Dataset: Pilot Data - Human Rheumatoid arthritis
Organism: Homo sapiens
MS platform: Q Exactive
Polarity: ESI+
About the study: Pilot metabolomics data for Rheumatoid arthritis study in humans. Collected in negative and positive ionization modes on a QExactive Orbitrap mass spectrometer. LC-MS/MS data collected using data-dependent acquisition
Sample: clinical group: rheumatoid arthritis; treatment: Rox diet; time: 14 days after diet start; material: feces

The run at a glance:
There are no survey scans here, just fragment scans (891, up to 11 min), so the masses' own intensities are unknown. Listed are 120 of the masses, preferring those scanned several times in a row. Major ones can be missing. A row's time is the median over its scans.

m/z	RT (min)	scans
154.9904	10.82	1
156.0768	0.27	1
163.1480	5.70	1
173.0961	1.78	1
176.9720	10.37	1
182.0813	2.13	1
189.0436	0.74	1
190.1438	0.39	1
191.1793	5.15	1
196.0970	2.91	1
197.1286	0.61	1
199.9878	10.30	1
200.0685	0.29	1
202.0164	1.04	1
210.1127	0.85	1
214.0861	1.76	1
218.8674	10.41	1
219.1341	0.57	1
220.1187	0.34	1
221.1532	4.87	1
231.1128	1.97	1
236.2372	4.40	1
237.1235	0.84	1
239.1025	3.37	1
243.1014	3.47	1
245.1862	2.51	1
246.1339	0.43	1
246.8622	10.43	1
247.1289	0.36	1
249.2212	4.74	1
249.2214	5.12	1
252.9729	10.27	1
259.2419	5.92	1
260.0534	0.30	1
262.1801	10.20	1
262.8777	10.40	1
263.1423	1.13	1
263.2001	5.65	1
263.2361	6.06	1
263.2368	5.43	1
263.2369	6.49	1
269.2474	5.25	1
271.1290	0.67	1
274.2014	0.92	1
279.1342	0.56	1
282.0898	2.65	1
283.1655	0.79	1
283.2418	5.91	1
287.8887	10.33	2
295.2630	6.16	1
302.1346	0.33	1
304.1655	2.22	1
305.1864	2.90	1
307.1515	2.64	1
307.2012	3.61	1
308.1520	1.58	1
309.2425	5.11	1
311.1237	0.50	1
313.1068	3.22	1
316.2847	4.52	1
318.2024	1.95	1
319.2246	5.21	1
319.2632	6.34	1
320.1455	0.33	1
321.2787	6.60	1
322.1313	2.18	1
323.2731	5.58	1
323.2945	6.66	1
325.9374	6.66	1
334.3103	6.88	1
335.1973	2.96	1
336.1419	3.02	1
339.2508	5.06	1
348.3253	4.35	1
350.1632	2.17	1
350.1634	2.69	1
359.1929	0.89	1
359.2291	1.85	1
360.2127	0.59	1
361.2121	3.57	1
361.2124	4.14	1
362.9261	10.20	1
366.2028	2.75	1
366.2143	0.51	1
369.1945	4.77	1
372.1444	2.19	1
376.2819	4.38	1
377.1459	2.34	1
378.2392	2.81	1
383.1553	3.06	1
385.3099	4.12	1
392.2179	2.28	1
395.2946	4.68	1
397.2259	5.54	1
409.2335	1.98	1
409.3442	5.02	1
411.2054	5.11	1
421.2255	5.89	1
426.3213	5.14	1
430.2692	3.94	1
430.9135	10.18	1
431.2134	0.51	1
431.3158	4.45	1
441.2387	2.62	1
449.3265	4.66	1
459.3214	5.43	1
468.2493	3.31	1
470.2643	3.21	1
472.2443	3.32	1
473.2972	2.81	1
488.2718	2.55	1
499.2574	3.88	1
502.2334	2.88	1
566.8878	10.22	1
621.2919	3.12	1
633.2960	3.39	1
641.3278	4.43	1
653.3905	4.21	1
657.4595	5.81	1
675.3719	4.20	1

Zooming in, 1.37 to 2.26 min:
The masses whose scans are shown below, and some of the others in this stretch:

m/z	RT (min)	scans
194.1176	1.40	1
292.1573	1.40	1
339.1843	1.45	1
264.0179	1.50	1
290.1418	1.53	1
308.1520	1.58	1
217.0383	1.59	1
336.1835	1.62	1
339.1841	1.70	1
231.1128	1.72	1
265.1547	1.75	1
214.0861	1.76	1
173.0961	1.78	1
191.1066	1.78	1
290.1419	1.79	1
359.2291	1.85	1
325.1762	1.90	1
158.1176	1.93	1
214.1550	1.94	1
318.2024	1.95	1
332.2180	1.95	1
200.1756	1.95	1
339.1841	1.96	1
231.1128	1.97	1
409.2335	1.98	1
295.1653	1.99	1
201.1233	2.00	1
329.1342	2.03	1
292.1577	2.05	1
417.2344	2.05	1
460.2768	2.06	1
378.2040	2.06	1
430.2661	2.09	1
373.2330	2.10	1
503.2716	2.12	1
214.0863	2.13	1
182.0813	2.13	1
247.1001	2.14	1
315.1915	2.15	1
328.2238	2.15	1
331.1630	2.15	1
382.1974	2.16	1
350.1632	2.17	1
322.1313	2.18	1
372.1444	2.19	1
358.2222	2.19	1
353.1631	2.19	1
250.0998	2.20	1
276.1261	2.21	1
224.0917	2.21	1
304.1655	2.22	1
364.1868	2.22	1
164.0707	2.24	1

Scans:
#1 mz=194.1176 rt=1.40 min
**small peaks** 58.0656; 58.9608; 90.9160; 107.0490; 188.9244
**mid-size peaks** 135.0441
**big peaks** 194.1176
Tentatively (4-carboxyphenyl)methyl-trimethylazanium, C[N+](C)(C)Cc1ccc(C(=O)O)cc1 (C11H16NO2, [M]+). (p = 0.57).
Candidates for C11H16NO2 [M]+, with the chance of each:
  (4-carboxyphenyl)methyl-trimethylazanium, C[N+](C)(C)Cc1ccc(C(=O)O)cc1, p=57%
  (3-carboxyphenyl)methyl-trimethylazanium, C[N+](C)(C)Cc1cccc(C(=O)O)c1, p=6%
  other, p=37%
Assigned peaks:
  58.0656 C3H8N+
  135.0441 C8H7O2+
  194.1176 C11H16NO2+ precursor

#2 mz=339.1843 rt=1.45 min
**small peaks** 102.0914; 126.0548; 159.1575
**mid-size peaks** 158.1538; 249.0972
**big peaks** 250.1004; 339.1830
Low-mass fragments fit 158.1538 C9H20NO+, 102.0914 C5H12NO+. Formula: undetermined. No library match.

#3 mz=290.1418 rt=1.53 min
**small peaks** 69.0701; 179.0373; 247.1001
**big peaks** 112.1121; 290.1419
The ion is C16H21ClN3+. (p = 0.92). Likely class: Quinolines and derivatives.
Assigned peaks:
  69.0701 C5H9+
  112.1121 C7H14N+
  179.0373 C9H8ClN2+
  247.1001 C14H16ClN2+
  290.1419 C16H21ClN3+ precursor

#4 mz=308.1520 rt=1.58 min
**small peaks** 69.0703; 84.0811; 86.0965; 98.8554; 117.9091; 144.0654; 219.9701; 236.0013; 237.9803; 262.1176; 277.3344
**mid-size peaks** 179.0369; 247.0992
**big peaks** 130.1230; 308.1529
[M+H]+ of C16H22ClN3O: Cletoquine, CC(CCCNCCO)Nc1ccnc2cc(Cl)ccc12. (p = 0.93). Likely class: Quinolines and derivatives.
Candidates for C16H22ClN3O [M+H]+, with the chance of each:
  Cletoquine, CC(CCCNCCO)Nc1ccnc2cc(Cl)ccc12, p=93%
  other, p=7%
Assigned peaks:
  69.0703 C5H9+
  84.0811 C5H10N+
  86.0965 C5H12N+
  130.1230 C7H16NO+ (*C(C)CCCNCCO)
  179.0369 C9H8ClN2+ (*Nc1ccnc2cc(Cl)ccc12)
  247.0992 C14H16ClN2+ (*CCCC(C)Nc1ccnc2cc(Cl)ccc12)
  308.1529 C16H23ClN3O+ precursor

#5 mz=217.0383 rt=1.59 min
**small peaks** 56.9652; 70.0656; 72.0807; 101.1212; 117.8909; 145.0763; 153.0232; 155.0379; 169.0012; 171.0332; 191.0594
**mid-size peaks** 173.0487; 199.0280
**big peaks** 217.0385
Mass differences fit H2O to 199.0280, CO2 to 173.0487, CH2O2 + H2O to 153.0232. Low-mass fragments fit 70.0656 C4H8N+. Often a marker: 70.0656 (proline immonium); isomers are possible. Formula: undetermined. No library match.

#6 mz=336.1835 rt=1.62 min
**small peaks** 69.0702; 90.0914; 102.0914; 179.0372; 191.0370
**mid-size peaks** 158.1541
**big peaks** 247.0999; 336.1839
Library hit: Hydroxychloroquine; C18H26ClN3O; [M+H]+; CCN(CCO)CCCC(C)Nc1ccnc2cc(Cl)ccc12. Belongs to Organoheterocyclic compounds / Quinolines and derivatives.
Assigned peaks:
  69.0702 C5H9+
  90.0914 C4H12NO+ (*N(CC)CCO)
  102.0914 C5H12NO+ (*CN(CC)CCO)
  158.1541 C9H20NO+ (*C(C)CCCN(CC)CCO)
  179.0372 C9H8ClN2+ (*Nc1ccnc2cc(Cl)ccc12)
  191.0370 C10H8ClN2+
  247.0999 C14H16ClN2+ (*CCCC(C)Nc1ccnc2cc(Cl)ccc12)
  336.1839 C18H27ClN3O+ precursor

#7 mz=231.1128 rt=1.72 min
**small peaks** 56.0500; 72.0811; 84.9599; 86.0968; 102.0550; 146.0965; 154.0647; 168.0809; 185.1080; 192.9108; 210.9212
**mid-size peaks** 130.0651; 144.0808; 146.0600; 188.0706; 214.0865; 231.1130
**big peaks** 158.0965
Neutral formula C13H14N2O2 ([M+H]+); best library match Tetrahydroharman-3-carboxylic acid, SMILES CC1NC(C(=O)O)Cc2c1[nH]c1ccccc21. Belongs to Alkaloids and derivatives / Harmala alkaloids.
Assigned peaks:
  56.0500 C3H6N+
  102.0550 C4H8NO2+
  130.0651 C9H8N+ indolylmethyl (quinolinium)
  144.0808 C10H10N+
  146.0600 C9H8NO+
  154.0647 C11H8N+
  158.0965 C11H12N+
  168.0809 C12H10N+
  185.1080 C12H13N2+
  188.0706 C11H10NO2+
  214.0865 C13H12NO2+
  231.1130 C13H15N2O2+ precursor

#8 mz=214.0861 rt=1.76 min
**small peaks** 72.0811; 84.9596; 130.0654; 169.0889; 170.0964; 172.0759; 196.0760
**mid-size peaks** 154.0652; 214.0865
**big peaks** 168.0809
Appears at about the same time as scan 7, and the two masses fit one molecule, C13H14N2O2, as [M+H]+ there and [M+H-NH3]+ here. That would make the ion C13H12NO2+.
Assigned peaks:
  154.0652 C11H8N+
  168.0809 C12H10N+
  170.0964 C12H12N+
  172.0759 C11H10NO+
  196.0760 C13H10NO+
  214.0865 C13H12NO2+ precursor

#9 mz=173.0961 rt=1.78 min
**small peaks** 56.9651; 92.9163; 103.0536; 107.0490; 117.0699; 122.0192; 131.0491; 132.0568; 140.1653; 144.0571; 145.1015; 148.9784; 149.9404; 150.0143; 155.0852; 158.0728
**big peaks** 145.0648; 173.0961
The ion is C12H13O+. (p = 1.00).
Assigned peaks:
  117.0699 C9H9+
  131.0491 C9H7O+
  144.0571 C10H8O+•
  145.0648 C10H9O+
  145.1015 C11H13+
  155.0852 C12H11+
  158.0728 C11H10O+•
  173.0961 C12H13O+ precursor

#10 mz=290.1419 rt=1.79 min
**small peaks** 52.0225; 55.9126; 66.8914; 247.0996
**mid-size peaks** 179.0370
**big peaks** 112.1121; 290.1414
The ion is C16H21ClN3+. (p = 0.92). Likely class: Quinolines and derivatives.
Assigned peaks:
  112.1121 C7H14N+
  179.0370 C9H8ClN2+
  247.0996 C14H16ClN2+
  290.1414 C16H21ClN3+ precursor

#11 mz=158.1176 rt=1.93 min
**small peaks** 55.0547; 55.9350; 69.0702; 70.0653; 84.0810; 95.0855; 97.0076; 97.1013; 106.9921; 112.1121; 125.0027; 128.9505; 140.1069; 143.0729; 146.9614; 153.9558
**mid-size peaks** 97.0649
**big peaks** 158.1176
The ion is C8H16NO2+. (p = 1.00).
Assigned peaks:
  55.0547 C4H7+
  69.0702 C5H9+
  97.0649 C6H9O+
  97.1013 C7H13+
  112.1121 C7H14N+
  140.1069 C8H14NO+
  158.1176 C8H16NO2+ precursor

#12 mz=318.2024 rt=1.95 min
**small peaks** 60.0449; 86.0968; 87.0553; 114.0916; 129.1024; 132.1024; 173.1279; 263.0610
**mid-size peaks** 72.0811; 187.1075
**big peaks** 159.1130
C14H28N3O5+; most likely C14H27N3O5 as [M+H]+. No structure assigned. (p = 1.00). Likely class: Carboxylic acids and derivatives.
Candidates for C14H27N3O5 [M+H]+, with the chance of each:
  Ser-Val-Leu, CC(C)CC(NC(=O)C(NC(=O)C(N)CO)C(C)C)C(=O)O, p=15%
  Ser-Val-Ile, CCC(C)C(NC(=O)C(NC(=O)C(N)CO)C(C)C)C(=O)O, p=12%
  other, p=73%
Assigned peaks:
  60.0449 C2H6NO+
  72.0811 C4H10N+
  86.0968 C5H12N+
  87.0553 C3H7N2O+
  114.0916 C6H12NO+
  159.1130 C7H15N2O2+
  173.1279 C8H17N2O2+
  187.1075 C8H15N2O3+

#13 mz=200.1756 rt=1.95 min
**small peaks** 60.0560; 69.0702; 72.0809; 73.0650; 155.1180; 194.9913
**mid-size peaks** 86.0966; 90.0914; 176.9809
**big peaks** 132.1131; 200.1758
C10H22N3O+; most likely C10H21N3O as [M+H]+. No structure assigned. (p = 0.96). Likely class: Organonitrogen compounds.
Candidates for C10H21N3O [M+H]+, with the chance of each:
  CC(C)=CCNC(=N)NCCCCO (in silico), p=13%
  CC(C)=CCN(CCCCO)C(=N)N (in silico), p=3%
  other, p=84%
Assigned peaks:
  69.0702 C5H9+
  73.0650 C4H9O+
  86.0966 C5H12N+
  90.0914 C4H12NO+
  132.1131 C5H14N3O+
  155.1180 C8H15N2O+
  200.1758 C10H22N3O+ precursor

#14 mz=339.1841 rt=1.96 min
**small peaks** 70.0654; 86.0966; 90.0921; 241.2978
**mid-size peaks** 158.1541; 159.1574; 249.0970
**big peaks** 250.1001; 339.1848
Low-mass fragments fit 158.1541 C9H20NO+, 86.0966 C5H12N+, 70.0654 C4H8N+. Formula: undetermined. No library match.

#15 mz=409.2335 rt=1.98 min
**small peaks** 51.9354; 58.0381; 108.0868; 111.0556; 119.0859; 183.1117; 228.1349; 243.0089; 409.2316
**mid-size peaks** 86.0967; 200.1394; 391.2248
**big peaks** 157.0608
Low-mass fragments fit 157.0608 C6H9N2O3+, 119.0859 C9H11+, 111.0556 C5H7N2O+, 86.0967 C5H12N+. Often a marker: 86.0967 (leucine or isoleucine immonium); isomers are possible. Formula: undetermined. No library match.

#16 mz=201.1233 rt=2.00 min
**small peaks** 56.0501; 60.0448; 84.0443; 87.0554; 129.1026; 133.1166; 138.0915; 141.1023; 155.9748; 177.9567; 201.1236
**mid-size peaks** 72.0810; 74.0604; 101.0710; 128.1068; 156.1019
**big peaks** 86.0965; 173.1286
C9H17N2O3+; most likely C9H16N2O3 as [M+H]+. No structure assigned. (p = 0.84). Likely class: Carboxylic acids and derivatives.
Candidates for C9H16N2O3 [M+H]+, with the chance of each:
  Cyclo-(Ile-Ser), CCC(C)C1NC(=O)C(CO)NC1=O, p=15%
  CC(C)CC1N=C(O)C(CO)N=C1O, p=15%
  other, p=70%
Assigned peaks:
  56.0501 C3H6N+
  60.0448 C2H6NO+
  72.0810 C4H10N+
  74.0604 C3H8NO+
  84.0443 C4H6NO+
  86.0965 C5H12N+
  87.0554 C3H7N2O+
  101.0710 C4H9N2O+
  128.1068 C7H14NO+
  129.1026 C6H13N2O+
  138.0915 C8H12NO+
  141.1023 C7H13N2O+
  156.1019 C8H14NO2+
  173.1286 C8H17N2O2+
  201.1236 C9H17N2O3+ precursor

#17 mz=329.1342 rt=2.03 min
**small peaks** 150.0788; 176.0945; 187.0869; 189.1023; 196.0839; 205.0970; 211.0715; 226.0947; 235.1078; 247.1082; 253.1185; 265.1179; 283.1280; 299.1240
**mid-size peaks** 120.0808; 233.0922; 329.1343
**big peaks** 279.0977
C14H21N2O7+; most likely C14H20N2O7 as [M+H]+. No structure assigned. (p = 0.95). Likely class: Carboxylic acids and derivatives.
Candidates for C14H20N2O7 [M+H]+, with the chance of each:
  CC=C(NC1=C(OC)C(=NCC(=O)O)CC(O)(CO)C1)C(=O)O, p=21%
  COC1=C(NC(C(=O)O)C(C)O)C=C(CO)CC1=NCC(=O)O (in silico), p=7%
  other, p=72%
Assigned peaks:
  120.0808 C8H10N+
  176.0945 C10H12N2O+•
  187.0869 C11H11N2O+
  189.1023 C11H13N2O+
  205.0970 C11H13N2O2+
  211.0715 C9H11N2O4+
  233.0922 C12H13N2O3+
  235.1078 C12H15N2O3+
  247.1082 C13H15N2O3+
  253.1185 C12H17N2O4+
  265.1179 C13H17N2O4+
  279.0977 C13H15N2O5+
  283.1280 C13H19N2O5+
  299.1240 C13H19N2O6+
  329.1343 C14H21N2O7+ precursor

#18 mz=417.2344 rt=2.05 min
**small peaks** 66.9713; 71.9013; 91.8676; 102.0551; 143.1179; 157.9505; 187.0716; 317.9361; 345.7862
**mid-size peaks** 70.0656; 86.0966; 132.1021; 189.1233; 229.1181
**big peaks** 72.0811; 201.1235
C18H33N4O7+; most likely C18H32N4O7 as [M+H]+. No structure assigned. (p = 0.96).
Assigned peaks:
  70.0656 C4H8N+
  72.0811 C4H10N+
  86.0966 C5H12N+
  102.0551 C4H8NO2+
  132.1021 C6H14NO2+
  143.1179 C7H15N2O+
  187.0716 C7H11N2O4+
  189.1233 C8H17N2O3+
  201.1235 C9H17N2O3+
  229.1181 C10H17N2O4+

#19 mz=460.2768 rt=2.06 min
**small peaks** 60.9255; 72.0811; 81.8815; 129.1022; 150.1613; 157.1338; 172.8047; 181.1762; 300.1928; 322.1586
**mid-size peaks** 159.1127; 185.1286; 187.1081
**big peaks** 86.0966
C20H38N5O7+; most likely C20H37N5O7 as [M+H]+. No structure assigned. (p = 0.94). Likely class: Carboxylic acids and derivatives.
Candidates for C20H37N5O7 [M+H]+, with the chance of each:
  CCC(C)C(NC(=O)C(NC(=O)C(N)CO)C(C)C)C(=O)NC(C)C(=O)NC(C)C(=O)O (in silico), p=11%
  other, p=89%
Assigned peaks:
  72.0811 C4H10N+
  86.0966 C5H12N+
  129.1022 C6H13N2O+
  157.1338 C8H17N2O+
  159.1127 C7H15N2O2+
  185.1286 C9H17N2O2+
  187.1081 C8H15N2O3+
  300.1928 C14H26N3O4+

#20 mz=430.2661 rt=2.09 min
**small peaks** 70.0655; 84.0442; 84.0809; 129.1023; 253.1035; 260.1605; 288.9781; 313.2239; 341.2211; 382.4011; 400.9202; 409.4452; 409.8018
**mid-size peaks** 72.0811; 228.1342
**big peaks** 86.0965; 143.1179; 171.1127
C19H36N5O6+; most likely C19H35N5O6 as [M+H]+. No structure assigned. (p = 0.97). Likely class: Polypeptides.
Assigned peaks:
  70.0655 C4H8N+
  72.0811 C4H10N+
  84.0442 C4H6NO+
  84.0809 C5H10N+
  86.0965 C5H12N+
  129.1023 C6H13N2O+
  143.1179 C7H15N2O+
  171.1127 C8H15N2O2+
  228.1342 C10H18N3O3+
  260.1605 C11H22N3O4+
  313.2239 C15H29N4O3+

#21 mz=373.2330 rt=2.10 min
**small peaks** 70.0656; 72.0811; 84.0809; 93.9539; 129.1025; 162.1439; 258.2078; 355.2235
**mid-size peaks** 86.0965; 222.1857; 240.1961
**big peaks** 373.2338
Best formula C18H32N2O6 as [M+H]+; not identified further.
Assigned peaks:
  70.0656 C4H8N+
  72.0811 C4H10N+
  84.0809 C5H10N+
  86.0965 C5H12N+
  129.1025 C6H13N2O+
  222.1857 C14H24NO+
  240.1961 C14H26NO2+
  355.2235 C18H31N2O5+
  373.2338 C18H33N2O6+ precursor

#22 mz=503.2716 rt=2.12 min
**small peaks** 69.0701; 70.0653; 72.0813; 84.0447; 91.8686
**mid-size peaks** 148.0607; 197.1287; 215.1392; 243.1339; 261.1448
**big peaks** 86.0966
The ion is C22H39N4O9+. (p = 0.99). Likely class: Polypeptides.
Assigned peaks:
  69.0701 C5H9+
  70.0653 C4H8N+
  72.0813 C4H10N+
  84.0447 C4H6NO+
  86.0966 C5H12N+
  148.0607 C5H10NO4+
  197.1287 C10H17N2O2+
  215.1392 C10H19N2O3+
  243.1339 C11H19N2O4+
  261.1448 C11H21N2O5+

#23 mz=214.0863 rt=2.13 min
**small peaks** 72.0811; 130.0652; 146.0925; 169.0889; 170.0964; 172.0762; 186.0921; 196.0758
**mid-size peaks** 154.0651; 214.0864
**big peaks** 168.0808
C13H12NO2+; most likely C13H11NO2 as [M+H]+. No structure assigned. (p = 0.72).
Assigned peaks:
  154.0651 C11H8N+
  168.0808 C12H10N+
  170.0964 C12H12N+
  172.0762 C11H10NO+
  196.0758 C13H10NO+
  214.0864 C13H12NO2+ precursor

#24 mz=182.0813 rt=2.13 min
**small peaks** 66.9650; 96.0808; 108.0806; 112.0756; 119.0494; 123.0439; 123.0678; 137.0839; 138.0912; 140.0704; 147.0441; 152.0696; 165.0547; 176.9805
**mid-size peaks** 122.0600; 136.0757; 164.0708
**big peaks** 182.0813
C9H12NO3+; most likely C9H11NO3 as [M+H]+. No structure assigned. (p = 0.92).
Assigned peaks:
  96.0808 C6H10N+
  108.0806 C7H10N+
  112.0756 C6H10NO+
  119.0494 C8H7O+
  122.0600 C7H8NO+
  123.0439 C7H7O2+
  123.0678 C7H9NO+•
  136.0757 C8H10NO+
  138.0912 C8H12NO+
  140.0704 C7H10NO2+
  147.0441 C9H7O2+
  164.0708 C9H10NO2+
  165.0547 C9H9O3+
  182.0813 C9H12NO3+ precursor

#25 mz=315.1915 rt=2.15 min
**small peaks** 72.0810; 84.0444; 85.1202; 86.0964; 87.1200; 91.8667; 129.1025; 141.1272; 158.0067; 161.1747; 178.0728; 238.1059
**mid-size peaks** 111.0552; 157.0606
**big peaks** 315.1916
Best ion formula, uncertain: C15H27N2O5+. This ion alone may not settle the call. (p = 0.86).
Assigned peaks:
  72.0810 C4H10N+
  84.0444 C4H6NO+
  86.0964 C5H12N+
  111.0552 C5H7N2O+
  129.1025 C6H13N2O+
  141.1272 C9H17O+
  157.0606 C6H9N2O3+
  315.1916 C15H27N2O5+ precursor

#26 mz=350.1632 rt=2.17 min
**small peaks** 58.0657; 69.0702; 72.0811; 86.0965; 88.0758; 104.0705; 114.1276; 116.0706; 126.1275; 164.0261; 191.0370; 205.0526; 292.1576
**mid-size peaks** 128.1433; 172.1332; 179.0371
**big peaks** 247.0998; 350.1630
C18H25ClN3O2+; most likely C18H24ClN3O2 as [M+H]+. No structure assigned. (p = 0.99). Likely class: Quinolines and derivatives.
Candidates for C18H24ClN3O2 [M+H]+, with the chance of each:
  CCN(CCCC(C)Nc1ccnc2cc(Cl)ccc12)CC(=O)O (in silico), p=19%
  other, p=81%
Assigned peaks:
  69.0702 C5H9+
  72.0811 C4H10N+
  116.0706 C5H10NO2+
  128.1433 C8H18N+
  172.1332 C9H18NO2+
  179.0371 C9H8ClN2+
  191.0370 C10H8ClN2+
  247.0998 C14H16ClN2+
  292.1576 C16H23ClN3+
  350.1630 C18H25ClN3O2+ precursor

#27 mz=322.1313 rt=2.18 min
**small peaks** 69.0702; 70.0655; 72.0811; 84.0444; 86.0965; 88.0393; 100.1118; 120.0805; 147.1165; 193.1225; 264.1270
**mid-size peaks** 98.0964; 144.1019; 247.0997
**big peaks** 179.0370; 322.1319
C16H21ClN3O2+; most likely C16H20ClN3O2 as [M+H]+. No structure assigned. (p = 0.99). Likely class: Quinolines and derivatives.
Candidates for C16H20ClN3O2 [M+H]+, with the chance of each:
  CC(CCCNC(=O)CO)Nc1ccnc2cc(Cl)ccc12, p=15%
  CC(CCCNCC(=O)O)Nc1ccnc2cc(Cl)ccc12 (in silico), p=13%
  other, p=72%
Assigned peaks:
  69.0702 C5H9+
  70.0655 C4H8N+
  86.0965 C5H12N+
  88.0393 C3H6NO2+
  98.0964 C6H12N+
  144.1019 C7H14NO2+
  147.1165 C11H15+
  179.0370 C9H8ClN2+
  247.0997 C14H16ClN2+
  264.1270 C14H19ClN3+
  322.1319 C16H21ClN3O2+ precursor

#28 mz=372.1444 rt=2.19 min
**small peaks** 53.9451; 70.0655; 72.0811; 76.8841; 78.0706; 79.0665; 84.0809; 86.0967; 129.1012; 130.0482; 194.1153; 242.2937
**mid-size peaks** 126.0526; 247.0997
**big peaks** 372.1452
Comes out with scan 26, and the two masses fit one molecule, C18H24ClN3O2, as [M+H]+ there and [M+Na]+ here. The ion is then C18H24ClN3NaO2+.
Assigned peaks:
  70.0655 C4H8N+
  72.0811 C4H10N+
  84.0809 C5H10N+
  86.0967 C5H12N+
  126.0526 C4H9NNaO2+
  194.1153 C9H17NNaO2+
  247.0997 C14H16ClN2+
  372.1452 C18H24ClN3NaO2+ precursor

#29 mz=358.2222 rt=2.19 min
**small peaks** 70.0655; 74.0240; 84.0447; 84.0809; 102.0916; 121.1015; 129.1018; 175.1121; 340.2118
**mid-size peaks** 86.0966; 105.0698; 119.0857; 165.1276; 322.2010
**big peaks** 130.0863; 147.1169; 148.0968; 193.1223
C18H32NO6+; most likely C18H31NO6 as [M+H]+. No structure assigned. (p = 0.84).
Assigned peaks:
  70.0655 C4H8N+
  74.0240 C2H4NO2+
  84.0447 C4H6NO+
  84.0809 C5H10N+
  86.0966 C5H12N+
  102.0916 C5H12NO+
  105.0698 C8H9+
  119.0857 C9H11+
  121.1015 C9H13+
  130.0863 C6H12NO2+
  147.1169 C11H15+
  148.0968 C6H14NO3+
  165.1276 C11H17O+
  175.1121 C12H15O+
  193.1223 C12H17O2+
  322.2010 C18H28NO4+
  340.2118 C18H30NO5+

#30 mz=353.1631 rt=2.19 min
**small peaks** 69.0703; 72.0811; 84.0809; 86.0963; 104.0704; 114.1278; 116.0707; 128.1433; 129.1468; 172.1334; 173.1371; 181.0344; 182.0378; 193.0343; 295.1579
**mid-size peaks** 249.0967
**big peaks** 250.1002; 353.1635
Low-mass fragments fit 172.1334 C9H18NO2+, 128.1433 C8H18N+, 116.0707 C5H10NO2+, 104.0704 C4H10NO2+, 72.0811 C4H10N+, 69.0703 C5H9+. Formula: undetermined. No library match.

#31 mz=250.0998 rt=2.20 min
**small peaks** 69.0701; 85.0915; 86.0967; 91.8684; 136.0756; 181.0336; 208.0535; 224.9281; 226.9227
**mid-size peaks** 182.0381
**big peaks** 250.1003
Mass differences fit C3H6 to 208.0535, C5H8 to 182.0381. Low-mass fragments fit 136.0756 C8H10NO+, 86.0967 C5H12N+, 69.0701 C5H9+. Often a marker: 136.0756 (tyrosine immonium), 86.0967 (leucine or isoleucine immonium); isomers are possible. Formula: undetermined. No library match.

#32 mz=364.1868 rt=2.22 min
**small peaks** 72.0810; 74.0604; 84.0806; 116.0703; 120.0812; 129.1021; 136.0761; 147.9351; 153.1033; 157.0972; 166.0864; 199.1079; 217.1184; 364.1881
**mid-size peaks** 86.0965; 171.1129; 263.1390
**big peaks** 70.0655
Likely Thr-Pro-Phe, CC(O)C(N)C(=O)N1CCCC1C(=O)NC(Cc1ccccc1)C(=O)O or a close isomer (C18H25N3O5, [M+H]+). (p = 0.73). Likely class: Polypeptides.
Assigned peaks:
  70.0655 C4H8N+
  72.0810 C4H10N+
  74.0604 C3H8NO+
  84.0806 C5H10N+
  86.0965 C5H12N+
  116.0703 C5H10NO2+
  120.0812 C8H10N+
  129.1021 C6H13N2O+
  136.0761 C8H10NO+
  153.1033 C8H13N2O+
  157.0972 C7H13N2O2+
  166.0864 C9H12NO2+
  171.1129 C8H15N2O2+
  199.1079 C9H15N2O3+
  217.1184 C9H17N2O4+
  263.1390 C14H19N2O3+
  364.1881 C18H26N3O5+ precursor

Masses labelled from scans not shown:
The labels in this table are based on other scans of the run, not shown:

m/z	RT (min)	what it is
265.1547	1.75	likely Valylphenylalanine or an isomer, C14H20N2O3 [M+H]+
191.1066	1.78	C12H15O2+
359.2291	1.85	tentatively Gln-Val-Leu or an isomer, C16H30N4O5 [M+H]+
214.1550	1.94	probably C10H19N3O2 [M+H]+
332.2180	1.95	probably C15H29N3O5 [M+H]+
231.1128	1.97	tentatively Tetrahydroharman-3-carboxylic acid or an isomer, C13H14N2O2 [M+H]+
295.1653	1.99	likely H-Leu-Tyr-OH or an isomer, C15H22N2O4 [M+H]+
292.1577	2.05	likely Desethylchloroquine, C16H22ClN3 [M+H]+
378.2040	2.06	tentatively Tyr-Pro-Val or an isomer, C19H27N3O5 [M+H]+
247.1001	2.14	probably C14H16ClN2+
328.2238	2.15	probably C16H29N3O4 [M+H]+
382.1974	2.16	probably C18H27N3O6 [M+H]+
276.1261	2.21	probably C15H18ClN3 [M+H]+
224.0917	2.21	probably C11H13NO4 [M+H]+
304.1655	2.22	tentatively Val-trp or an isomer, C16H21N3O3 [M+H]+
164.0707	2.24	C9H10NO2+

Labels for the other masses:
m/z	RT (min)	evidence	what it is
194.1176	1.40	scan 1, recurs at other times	tentatively (4-carboxyphenyl)methyl-trimethylazanium, C11H16NO2 [M]+, usually a lab contaminant (perhaps background, or a peak's tail)
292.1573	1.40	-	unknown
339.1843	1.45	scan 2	unknown
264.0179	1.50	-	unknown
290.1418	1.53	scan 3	C16H21ClN3+
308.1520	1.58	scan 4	Cletoquine, C16H22ClN3O [M+H]+
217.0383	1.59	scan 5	unknown
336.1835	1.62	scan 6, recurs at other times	putatively Hydroxychloroquine, C18H26ClN3O [M+H]+ (perhaps background, or a peak's tail)
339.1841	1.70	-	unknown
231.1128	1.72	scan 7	putatively Tetrahydroharman-3-carboxylic acid, C13H14N2O2 [M+H]+
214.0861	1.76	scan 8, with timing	probably [M+H-NH3]+ of the molecule that gives 231.1128 (putatively Tetrahydroharman-3-carboxylic acid)
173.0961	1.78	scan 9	C12H13O+
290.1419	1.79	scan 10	C16H21ClN3+
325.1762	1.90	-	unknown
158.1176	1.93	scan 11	C8H16NO2+
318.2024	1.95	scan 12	probably C14H27N3O5 [M+H]+
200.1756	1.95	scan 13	probably C10H21N3O [M+H]+
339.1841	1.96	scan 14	unknown
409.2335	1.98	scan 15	unknown
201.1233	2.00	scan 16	probably C9H16N2O3 [M+H]+
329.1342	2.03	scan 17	probably C14H20N2O7 [M+H]+
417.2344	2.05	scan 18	probably C18H32N4O7 [M+H]+
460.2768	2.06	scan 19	probably C20H37N5O7 [M+H]+
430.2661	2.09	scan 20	probably C19H35N5O6 [M+H]+
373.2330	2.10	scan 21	probably C18H32N2O6 [M+H]+
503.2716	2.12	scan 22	C22H39N4O9+
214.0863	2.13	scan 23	probably C13H11NO2 [M+H]+
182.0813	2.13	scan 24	probably C9H11NO3 [M+H]+
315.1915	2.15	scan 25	tentatively C15H27N2O5+
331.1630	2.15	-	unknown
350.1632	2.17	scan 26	probably C18H24ClN3O2 [M+H]+
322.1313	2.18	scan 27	probably C16H20ClN3O2 [M+H]+
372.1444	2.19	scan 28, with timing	probably [M+Na]+ of the molecule that gives 350.1632 (C18H24ClN3O2)
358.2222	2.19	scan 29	probably C18H31NO6 [M+H]+
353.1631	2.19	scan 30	unknown
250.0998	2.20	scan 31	unknown
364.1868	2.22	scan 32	likely Thr-Pro-Phe or an isomer, C18H25N3O5 [M+H]+

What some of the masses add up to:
- At 1.72 min, 2 masses probably come from one molecule, putatively Tetrahydroharman-3-carboxylic acid (C13H14N2O2): 231.1128 [M+H]+ and 214.0861 [M+H-NH3]+.
- At 2.17 min, 2 masses probably come from one molecule, C18H24ClN3O2: 350.1632 [M+H]+ and 372.1444 [M+Na]+.